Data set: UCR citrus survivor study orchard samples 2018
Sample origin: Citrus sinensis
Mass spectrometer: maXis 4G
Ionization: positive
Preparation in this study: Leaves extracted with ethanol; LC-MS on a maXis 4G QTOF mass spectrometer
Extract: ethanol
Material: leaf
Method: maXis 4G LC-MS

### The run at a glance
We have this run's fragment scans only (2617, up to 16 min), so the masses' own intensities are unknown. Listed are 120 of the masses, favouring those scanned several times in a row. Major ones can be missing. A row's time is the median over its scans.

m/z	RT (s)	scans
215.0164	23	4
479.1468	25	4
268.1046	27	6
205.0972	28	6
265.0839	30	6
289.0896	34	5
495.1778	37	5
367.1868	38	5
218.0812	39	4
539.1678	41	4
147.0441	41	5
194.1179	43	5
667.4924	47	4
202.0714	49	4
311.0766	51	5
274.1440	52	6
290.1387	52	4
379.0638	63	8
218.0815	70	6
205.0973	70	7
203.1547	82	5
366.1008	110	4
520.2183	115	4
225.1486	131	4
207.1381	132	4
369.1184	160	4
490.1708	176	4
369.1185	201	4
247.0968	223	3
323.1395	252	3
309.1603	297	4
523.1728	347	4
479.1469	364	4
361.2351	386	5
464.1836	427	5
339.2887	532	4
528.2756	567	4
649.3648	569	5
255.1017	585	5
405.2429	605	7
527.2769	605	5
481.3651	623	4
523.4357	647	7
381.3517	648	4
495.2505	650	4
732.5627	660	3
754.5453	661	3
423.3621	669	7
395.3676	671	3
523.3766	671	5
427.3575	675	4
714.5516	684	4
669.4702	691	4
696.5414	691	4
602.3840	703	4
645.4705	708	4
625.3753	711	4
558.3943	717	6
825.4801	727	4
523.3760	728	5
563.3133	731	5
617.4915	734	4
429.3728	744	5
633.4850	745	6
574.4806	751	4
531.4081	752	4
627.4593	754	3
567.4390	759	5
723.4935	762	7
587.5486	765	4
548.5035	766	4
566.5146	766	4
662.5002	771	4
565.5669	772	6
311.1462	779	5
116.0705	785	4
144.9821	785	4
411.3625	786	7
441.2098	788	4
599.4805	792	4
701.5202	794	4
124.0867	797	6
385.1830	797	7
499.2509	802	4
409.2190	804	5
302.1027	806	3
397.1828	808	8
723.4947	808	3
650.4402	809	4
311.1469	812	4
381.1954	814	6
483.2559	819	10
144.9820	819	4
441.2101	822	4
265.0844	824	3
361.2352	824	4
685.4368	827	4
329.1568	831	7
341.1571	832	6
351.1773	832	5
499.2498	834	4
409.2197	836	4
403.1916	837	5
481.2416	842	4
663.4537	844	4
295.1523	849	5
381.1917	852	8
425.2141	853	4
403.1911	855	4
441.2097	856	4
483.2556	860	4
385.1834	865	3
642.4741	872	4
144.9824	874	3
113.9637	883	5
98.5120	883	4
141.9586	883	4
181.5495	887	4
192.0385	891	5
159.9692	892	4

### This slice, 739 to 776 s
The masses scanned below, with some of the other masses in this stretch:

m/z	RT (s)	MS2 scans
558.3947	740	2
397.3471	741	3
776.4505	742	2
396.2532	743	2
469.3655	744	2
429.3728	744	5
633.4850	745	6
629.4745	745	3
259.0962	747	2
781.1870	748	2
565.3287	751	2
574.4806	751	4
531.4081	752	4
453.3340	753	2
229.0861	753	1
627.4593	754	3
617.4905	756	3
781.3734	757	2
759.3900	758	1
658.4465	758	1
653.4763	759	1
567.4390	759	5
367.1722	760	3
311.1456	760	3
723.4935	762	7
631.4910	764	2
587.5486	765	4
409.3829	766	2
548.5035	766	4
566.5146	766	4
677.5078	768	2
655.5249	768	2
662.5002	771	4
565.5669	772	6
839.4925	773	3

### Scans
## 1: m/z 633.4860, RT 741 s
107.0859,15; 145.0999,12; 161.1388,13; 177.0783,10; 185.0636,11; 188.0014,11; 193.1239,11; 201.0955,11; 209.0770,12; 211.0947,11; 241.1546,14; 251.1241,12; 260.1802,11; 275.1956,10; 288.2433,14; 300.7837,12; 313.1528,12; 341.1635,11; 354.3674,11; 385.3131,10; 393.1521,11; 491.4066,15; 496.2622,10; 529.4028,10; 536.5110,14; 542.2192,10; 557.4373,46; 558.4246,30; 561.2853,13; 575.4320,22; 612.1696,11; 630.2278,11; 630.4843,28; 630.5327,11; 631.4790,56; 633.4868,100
Low-mass fragments fit 161.1388 C6H17N4O+, 107.0859 C8H11+. No confident formula. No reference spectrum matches.

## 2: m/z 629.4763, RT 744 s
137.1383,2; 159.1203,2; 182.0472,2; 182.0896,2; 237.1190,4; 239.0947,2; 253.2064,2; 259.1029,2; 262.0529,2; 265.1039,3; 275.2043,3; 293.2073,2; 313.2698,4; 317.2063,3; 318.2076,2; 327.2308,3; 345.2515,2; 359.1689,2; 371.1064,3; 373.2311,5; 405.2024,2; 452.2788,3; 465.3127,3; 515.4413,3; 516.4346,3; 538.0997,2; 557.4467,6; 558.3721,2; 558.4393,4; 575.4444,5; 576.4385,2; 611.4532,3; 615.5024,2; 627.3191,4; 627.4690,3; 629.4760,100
Best ion formula, uncertain: C37H66NaO6+. A better scan would help confirm this.

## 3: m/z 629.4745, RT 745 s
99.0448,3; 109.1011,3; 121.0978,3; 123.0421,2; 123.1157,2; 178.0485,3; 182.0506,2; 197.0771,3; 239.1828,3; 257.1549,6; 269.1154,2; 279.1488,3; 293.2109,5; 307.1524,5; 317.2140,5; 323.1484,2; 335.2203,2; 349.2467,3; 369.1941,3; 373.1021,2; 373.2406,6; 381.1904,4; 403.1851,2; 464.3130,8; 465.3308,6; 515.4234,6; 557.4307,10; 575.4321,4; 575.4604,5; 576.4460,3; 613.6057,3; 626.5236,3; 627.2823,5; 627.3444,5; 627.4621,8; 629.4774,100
Best ion formula, uncertain: C37H66NaO6+. A better scan would help confirm this.

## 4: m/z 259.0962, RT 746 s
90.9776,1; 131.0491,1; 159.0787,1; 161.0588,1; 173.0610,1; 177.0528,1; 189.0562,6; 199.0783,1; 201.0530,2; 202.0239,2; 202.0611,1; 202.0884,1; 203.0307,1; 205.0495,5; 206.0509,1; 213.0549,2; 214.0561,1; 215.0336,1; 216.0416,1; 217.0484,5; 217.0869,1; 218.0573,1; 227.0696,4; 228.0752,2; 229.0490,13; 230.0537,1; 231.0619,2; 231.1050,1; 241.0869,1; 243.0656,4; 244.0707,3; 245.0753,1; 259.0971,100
C15H15O4+; most likely C15H14O4 as [M+H]+. No structure assigned. Estimated probability 0.90.
Ranked candidates for C15H14O4 [M+H]+:
Xanthoxyletin, COc1c2c(cc3oc(=O)ccc13)OC(C)(C)C=C2 0.24
5-Methoxyseselin, COc1cc2c(c3oc(=O)ccc13)C=CC(C)(C)O2 0.07
other 0.69
Peaks:
m/z 259.0971 C15H15O4+ precursor
m/z 243.0656 C14H11O4+ (CH4 lost)
m/z 241.0869 C15H13O3+ (H2O lost)
m/z 229.0490 C13H9O4+ (C2H6 lost)
m/z 227.0696 C14H11O3+ (CH4O lost)
m/z 217.0869 C13H13O3+ (C2H2O lost)
m/z 217.0484 C12H9O4+ (C3H6 lost)
m/z 215.0336 C12H7O4+ (C3H8 lost)
m/z 213.0549 C13H9O3+ (C2H6O lost)
m/z 205.0495 C11H9O4+ (C4H6 lost)
m/z 161.0588 C10H9O2+ (C5H6O2 lost)

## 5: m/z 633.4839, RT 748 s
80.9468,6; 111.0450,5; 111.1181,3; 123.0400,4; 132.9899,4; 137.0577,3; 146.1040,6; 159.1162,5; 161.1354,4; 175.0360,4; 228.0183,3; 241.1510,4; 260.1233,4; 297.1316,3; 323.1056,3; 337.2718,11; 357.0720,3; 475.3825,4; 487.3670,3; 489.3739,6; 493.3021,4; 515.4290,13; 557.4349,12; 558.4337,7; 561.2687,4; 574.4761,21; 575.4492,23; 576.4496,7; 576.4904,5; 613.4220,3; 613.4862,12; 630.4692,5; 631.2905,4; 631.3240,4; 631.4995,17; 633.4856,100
Low-mass fragments fit 159.1162 C12H15+, 111.0450 C6H7O2+. No confident formula. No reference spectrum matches.

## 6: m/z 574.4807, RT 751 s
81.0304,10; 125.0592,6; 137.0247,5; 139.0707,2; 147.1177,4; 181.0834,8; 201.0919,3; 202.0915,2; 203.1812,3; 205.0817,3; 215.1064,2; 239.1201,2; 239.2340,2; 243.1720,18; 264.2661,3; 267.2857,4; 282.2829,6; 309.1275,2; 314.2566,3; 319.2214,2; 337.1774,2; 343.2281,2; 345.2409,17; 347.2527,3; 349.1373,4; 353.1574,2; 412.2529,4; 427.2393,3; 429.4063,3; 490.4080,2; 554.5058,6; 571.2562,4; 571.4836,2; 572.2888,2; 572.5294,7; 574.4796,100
Best ion formula, uncertain: C36H64NO4+. A better scan would help confirm this.

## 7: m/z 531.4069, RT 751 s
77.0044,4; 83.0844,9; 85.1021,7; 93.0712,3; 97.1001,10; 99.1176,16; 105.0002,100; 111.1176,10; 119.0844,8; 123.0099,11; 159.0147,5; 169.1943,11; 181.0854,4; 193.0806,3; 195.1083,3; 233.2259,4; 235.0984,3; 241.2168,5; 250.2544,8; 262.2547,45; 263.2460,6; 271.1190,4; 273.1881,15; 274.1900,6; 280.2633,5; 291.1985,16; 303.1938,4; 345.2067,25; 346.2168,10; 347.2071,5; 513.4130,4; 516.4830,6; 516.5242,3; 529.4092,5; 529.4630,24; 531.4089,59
C30H59O5S+; most likely C30H58O5S as [M+H]+. No structure assigned. Estimated probability 0.90.
Ranked candidates for C30H58O5S [M+H]+:
Didodecyl 3,3'-sulphinylbispropionate, CCCCCCCCCCCCOC(=O)CC[S+]([O-])CCC(=O)OCCCCCCCCCCCC 0.18
CCCCCCCCCCCCOC(=O)CCSCCC(=O)OCCCCCCC(O)CCCCC 0.03
other 0.79
Peaks:
m/z 531.4089 C30H59O5S+ precursor
m/z 291.1985 C15H31O3S+
m/z 273.1881 C15H29O2S+
m/z 241.2168 C15H29O2+
m/z 169.1943 C12H25+
m/z 123.0099 C3H7O3S+
m/z 119.0844 C9H11+
m/z 111.1176 C8H15+
m/z 105.0002 C3H5O2S+
m/z 99.1176 C7H15+
m/z 97.1001 C7H13+
m/z 85.1021 C6H13+
m/z 83.0844 C6H11+
m/z 77.0044 C2H5OS+

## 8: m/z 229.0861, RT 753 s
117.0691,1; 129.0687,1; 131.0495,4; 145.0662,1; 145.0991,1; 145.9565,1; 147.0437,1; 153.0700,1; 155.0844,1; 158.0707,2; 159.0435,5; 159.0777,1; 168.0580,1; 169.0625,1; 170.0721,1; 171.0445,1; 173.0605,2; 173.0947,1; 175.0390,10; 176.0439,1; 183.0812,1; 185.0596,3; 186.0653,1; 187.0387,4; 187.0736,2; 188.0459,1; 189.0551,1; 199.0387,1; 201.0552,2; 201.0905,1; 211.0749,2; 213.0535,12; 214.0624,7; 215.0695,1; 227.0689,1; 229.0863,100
Composition C14H13O3+; not identified further. Estimated probability 1.00.
Peaks:
m/z 229.0863 C14H13O3+ precursor
m/z 215.0695 C13H11O3+ (CH2 lost)
m/z 214.0624 C13H10O3+•
m/z 213.0535 C13H9O3+ (CH4 lost)
m/z 211.0749 C14H11O2+ (H2O lost)
m/z 201.0905 C13H13O2+ (CO lost)
m/z 201.0552 C12H9O3+ (C2H4 lost)
m/z 199.0387 C12H7O3+ (C2H6 lost)
m/z 189.0551 C11H9O3+ (C3H4 lost)
m/z 187.0387 C11H7O3+ (C3H6 lost)
m/z 185.0596 C12H9O2+ (C2H4O lost)
m/z 183.0812 C13H11O+ (CH2O2 lost)
m/z 175.0390 C10H7O3+ (C4H6 lost)
m/z 173.0605 C11H9O2+ (C3H4O lost)
m/z 171.0445 C11H7O2+ (C3H6O lost)
m/z 159.0435 C10H7O2+ (C4H6O lost)
m/z 155.0844 C12H11+ (C2H2O3 lost)
m/z 153.0700 C12H9+ (C2H4O3 lost)
m/z 147.0437 C9H7O2+ (C5H6O lost)
m/z 131.0495 C9H7O+ (C5H6O2 lost)
m/z 117.0691 C9H9+ (C5H4O3 lost)

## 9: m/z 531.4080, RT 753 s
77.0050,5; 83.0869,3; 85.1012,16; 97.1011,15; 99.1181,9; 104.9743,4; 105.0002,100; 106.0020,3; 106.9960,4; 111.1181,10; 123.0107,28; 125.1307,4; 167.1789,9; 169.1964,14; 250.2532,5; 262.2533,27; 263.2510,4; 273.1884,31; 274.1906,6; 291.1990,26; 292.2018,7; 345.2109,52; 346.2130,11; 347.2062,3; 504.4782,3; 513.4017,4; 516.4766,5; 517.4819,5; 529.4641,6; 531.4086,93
[M+H]+ of C30H58O5S; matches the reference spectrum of CCCCCCCCCCCCOC(=O)CCSCCC(=O)OCCCCCCC(O)CCCCC. Branching and double-bond position are not determined by this spectrum.
Peaks:
m/z 531.4086 C30H59O5S+ precursor
m/z 345.2109 C18H33O4S+ (C12H26O lost)
m/z 291.1990 C15H31O3S+
m/z 273.1884 C15H29O2S+
m/z 167.1789 C12H23+
m/z 123.0107 C3H7O3S+
m/z 105.0002 C3H5O2S+
m/z 97.1011 C7H13+
m/z 85.1012 C6H13+
m/z 77.0050 C2H5OS+

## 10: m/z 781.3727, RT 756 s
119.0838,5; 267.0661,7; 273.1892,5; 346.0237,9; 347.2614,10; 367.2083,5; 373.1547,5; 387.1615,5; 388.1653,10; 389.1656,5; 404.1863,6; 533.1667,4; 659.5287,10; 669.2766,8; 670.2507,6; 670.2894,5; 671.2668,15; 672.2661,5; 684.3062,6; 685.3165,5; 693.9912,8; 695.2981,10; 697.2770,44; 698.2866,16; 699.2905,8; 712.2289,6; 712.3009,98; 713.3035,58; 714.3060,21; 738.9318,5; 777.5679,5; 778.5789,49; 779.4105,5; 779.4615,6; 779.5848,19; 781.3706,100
C48H54NaO8+; most likely C48H54O8 as [M+Na]+. No structure assigned. Estimated probability 0.90.
Ranked candidates for C48H54O8 [M+Na]+:
Marshdimerin, C=CC(C)(C)Oc1c2c(c(Oc3c4c(c(C(C)(C)C=C)c5oc(=O)c(C(C)(C)C=C)cc35)OC(C)(C)C=C4)c3oc(=O)c(C(C)(C)C=C)cc13)OC(C)(C)C=C2 0.23
C=CC(C)(C)c1cc2c3c4c(c(C(C)(C)C=C)c2oc1=O)OC(C)(C)C1Oc2c5c(c(C(C)(C)C=C)c6oc(=O)c(C(C)(C)C=C)cc26)OC(C)(C)C(O3)C5C41 0.03
other 0.74
Peaks:
m/z 781.3706 C48H54NaO8+ precursor
m/z 713.3035 C43H46NaO8+ (C5H8 lost)
m/z 712.3009 C43H45NaO8+•
m/z 698.2866 C42H43NaO8+•
m/z 697.2770 C42H42NaO8+ (C6H12 lost)
m/z 373.1547 C26H22NaO+
m/z 367.2083 C18H32NaO6+
m/z 267.0661 C16H11O4+

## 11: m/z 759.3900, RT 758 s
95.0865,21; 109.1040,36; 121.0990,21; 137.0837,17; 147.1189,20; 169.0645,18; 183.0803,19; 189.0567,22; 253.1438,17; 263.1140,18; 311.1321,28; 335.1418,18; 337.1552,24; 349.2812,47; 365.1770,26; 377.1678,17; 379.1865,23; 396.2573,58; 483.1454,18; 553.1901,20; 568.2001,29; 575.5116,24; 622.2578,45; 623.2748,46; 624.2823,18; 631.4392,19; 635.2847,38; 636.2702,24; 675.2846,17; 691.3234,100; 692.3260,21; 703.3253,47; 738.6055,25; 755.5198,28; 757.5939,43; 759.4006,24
Elutes with scan 10, and the two masses fit one molecule, C48H54O8, as [M+Na]+ there and [M+H]+ here. That would make the ion C48H55O8+.

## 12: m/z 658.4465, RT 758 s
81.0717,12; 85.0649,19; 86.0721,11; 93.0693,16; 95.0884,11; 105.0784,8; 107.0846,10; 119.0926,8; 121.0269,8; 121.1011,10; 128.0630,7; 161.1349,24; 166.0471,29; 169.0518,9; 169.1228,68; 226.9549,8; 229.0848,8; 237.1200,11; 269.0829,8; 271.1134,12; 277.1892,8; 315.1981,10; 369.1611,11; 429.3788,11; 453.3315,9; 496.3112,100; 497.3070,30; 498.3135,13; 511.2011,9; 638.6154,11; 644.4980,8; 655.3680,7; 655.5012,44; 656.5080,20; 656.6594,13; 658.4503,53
Low-mass fragments fit 169.1228 C10H17O2+, 121.1011 C9H13+, 93.0693 C7H9+. No confident formula. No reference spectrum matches.

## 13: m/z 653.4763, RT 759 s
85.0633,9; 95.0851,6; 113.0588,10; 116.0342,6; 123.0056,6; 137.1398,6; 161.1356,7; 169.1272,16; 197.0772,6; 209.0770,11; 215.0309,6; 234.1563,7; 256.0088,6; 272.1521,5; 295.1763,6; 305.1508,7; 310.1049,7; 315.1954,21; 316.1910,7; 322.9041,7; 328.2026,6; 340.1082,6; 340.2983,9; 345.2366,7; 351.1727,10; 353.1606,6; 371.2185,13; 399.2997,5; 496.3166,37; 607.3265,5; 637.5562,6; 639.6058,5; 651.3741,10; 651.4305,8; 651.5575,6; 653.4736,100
Best ion formula, uncertain: C39H66NaO6+. This ion alone may not settle the call.

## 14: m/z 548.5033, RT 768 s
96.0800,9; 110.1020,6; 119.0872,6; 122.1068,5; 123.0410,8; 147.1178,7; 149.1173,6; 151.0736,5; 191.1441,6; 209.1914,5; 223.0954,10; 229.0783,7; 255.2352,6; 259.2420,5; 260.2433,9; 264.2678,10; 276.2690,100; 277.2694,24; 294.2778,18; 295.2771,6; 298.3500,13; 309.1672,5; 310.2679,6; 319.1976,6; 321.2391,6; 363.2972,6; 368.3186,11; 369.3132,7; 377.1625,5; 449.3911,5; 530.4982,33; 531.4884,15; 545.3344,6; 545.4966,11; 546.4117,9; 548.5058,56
Probably Cer 35:3;O2, C35H65NO3, as [M+H]+. Estimated probability 0.75.
Peaks:
m/z 548.5058 C35H66NO3+ precursor
m/z 294.2778 C19H36NO+
m/z 276.2690 C19H34N+
m/z 264.2678 C18H34N+
m/z 259.2420 C19H31+
m/z 191.1441 C13H19O+
m/z 149.1173 C7H17O3+
m/z 96.0800 C6H10N+

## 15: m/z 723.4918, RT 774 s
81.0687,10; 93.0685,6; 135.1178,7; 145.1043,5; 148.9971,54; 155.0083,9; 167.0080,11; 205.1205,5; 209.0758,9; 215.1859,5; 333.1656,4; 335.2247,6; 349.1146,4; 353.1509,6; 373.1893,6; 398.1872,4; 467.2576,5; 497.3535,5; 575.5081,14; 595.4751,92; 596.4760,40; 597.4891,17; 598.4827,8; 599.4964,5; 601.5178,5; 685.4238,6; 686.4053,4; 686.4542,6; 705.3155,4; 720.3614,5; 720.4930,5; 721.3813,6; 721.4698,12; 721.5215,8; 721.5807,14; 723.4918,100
Best ion formula, uncertain: C39H73NaO8P+. A better scan would help confirm this.

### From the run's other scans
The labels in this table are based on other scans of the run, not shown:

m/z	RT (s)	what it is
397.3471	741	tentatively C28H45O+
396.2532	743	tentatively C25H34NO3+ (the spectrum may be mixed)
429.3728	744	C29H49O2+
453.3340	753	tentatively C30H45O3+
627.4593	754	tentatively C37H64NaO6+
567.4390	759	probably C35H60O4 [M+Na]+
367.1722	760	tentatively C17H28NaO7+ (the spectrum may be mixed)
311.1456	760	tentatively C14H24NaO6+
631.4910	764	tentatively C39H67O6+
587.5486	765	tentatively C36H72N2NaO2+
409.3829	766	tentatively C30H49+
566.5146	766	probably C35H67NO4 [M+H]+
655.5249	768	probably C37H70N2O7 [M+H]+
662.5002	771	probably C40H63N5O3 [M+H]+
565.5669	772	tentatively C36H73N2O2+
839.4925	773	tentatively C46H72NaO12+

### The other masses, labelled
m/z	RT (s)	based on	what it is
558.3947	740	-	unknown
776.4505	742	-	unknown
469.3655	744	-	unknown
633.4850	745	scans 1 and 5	unknown
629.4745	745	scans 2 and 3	tentatively C37H66NaO6+
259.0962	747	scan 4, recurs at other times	probably C15H14O4 [M+H]+ (perhaps background, or a peak's tail)
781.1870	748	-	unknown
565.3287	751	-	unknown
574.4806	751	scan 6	tentatively C36H64NO4+
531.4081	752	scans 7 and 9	putatively CCCCCCCCCCCCOC(=O)CCSCCC(=O)OCCCCCCC(O)CCCCC or an isomer, C30H58O5S [M+H]+, usually a lab contaminant
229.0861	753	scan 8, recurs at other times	C14H13O3+ (perhaps background, or a peak's tail)
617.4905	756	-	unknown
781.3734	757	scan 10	probably C48H54O8 [M+Na]+
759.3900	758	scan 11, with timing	probably [M+H]+ of the molecule that gives 781.3734 (C48H54O8)
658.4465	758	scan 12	unknown
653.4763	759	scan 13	tentatively C39H66NaO6+
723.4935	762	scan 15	tentatively C39H73NaO8P+
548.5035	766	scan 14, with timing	likely Cer 35:3;O2, C35H65NO3 [M+H]+, though it may just be [M+H-H2O]+ of the molecule that gives 566.5146 (C35H67NO4)
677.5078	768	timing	probably [M+Na]+ of the molecule that gives 655.5249 (C37H70N2O7)

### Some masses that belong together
- At 757 s, 2 masses probably come from one molecule, C48H54O8: 781.3734 [M+Na]+ and 759.3900 [M+H]+.
- At 768 s, 2 masses probably come from one molecule, C37H70N2O7: 655.5249 [M+H]+ and 677.5078 [M+Na]+.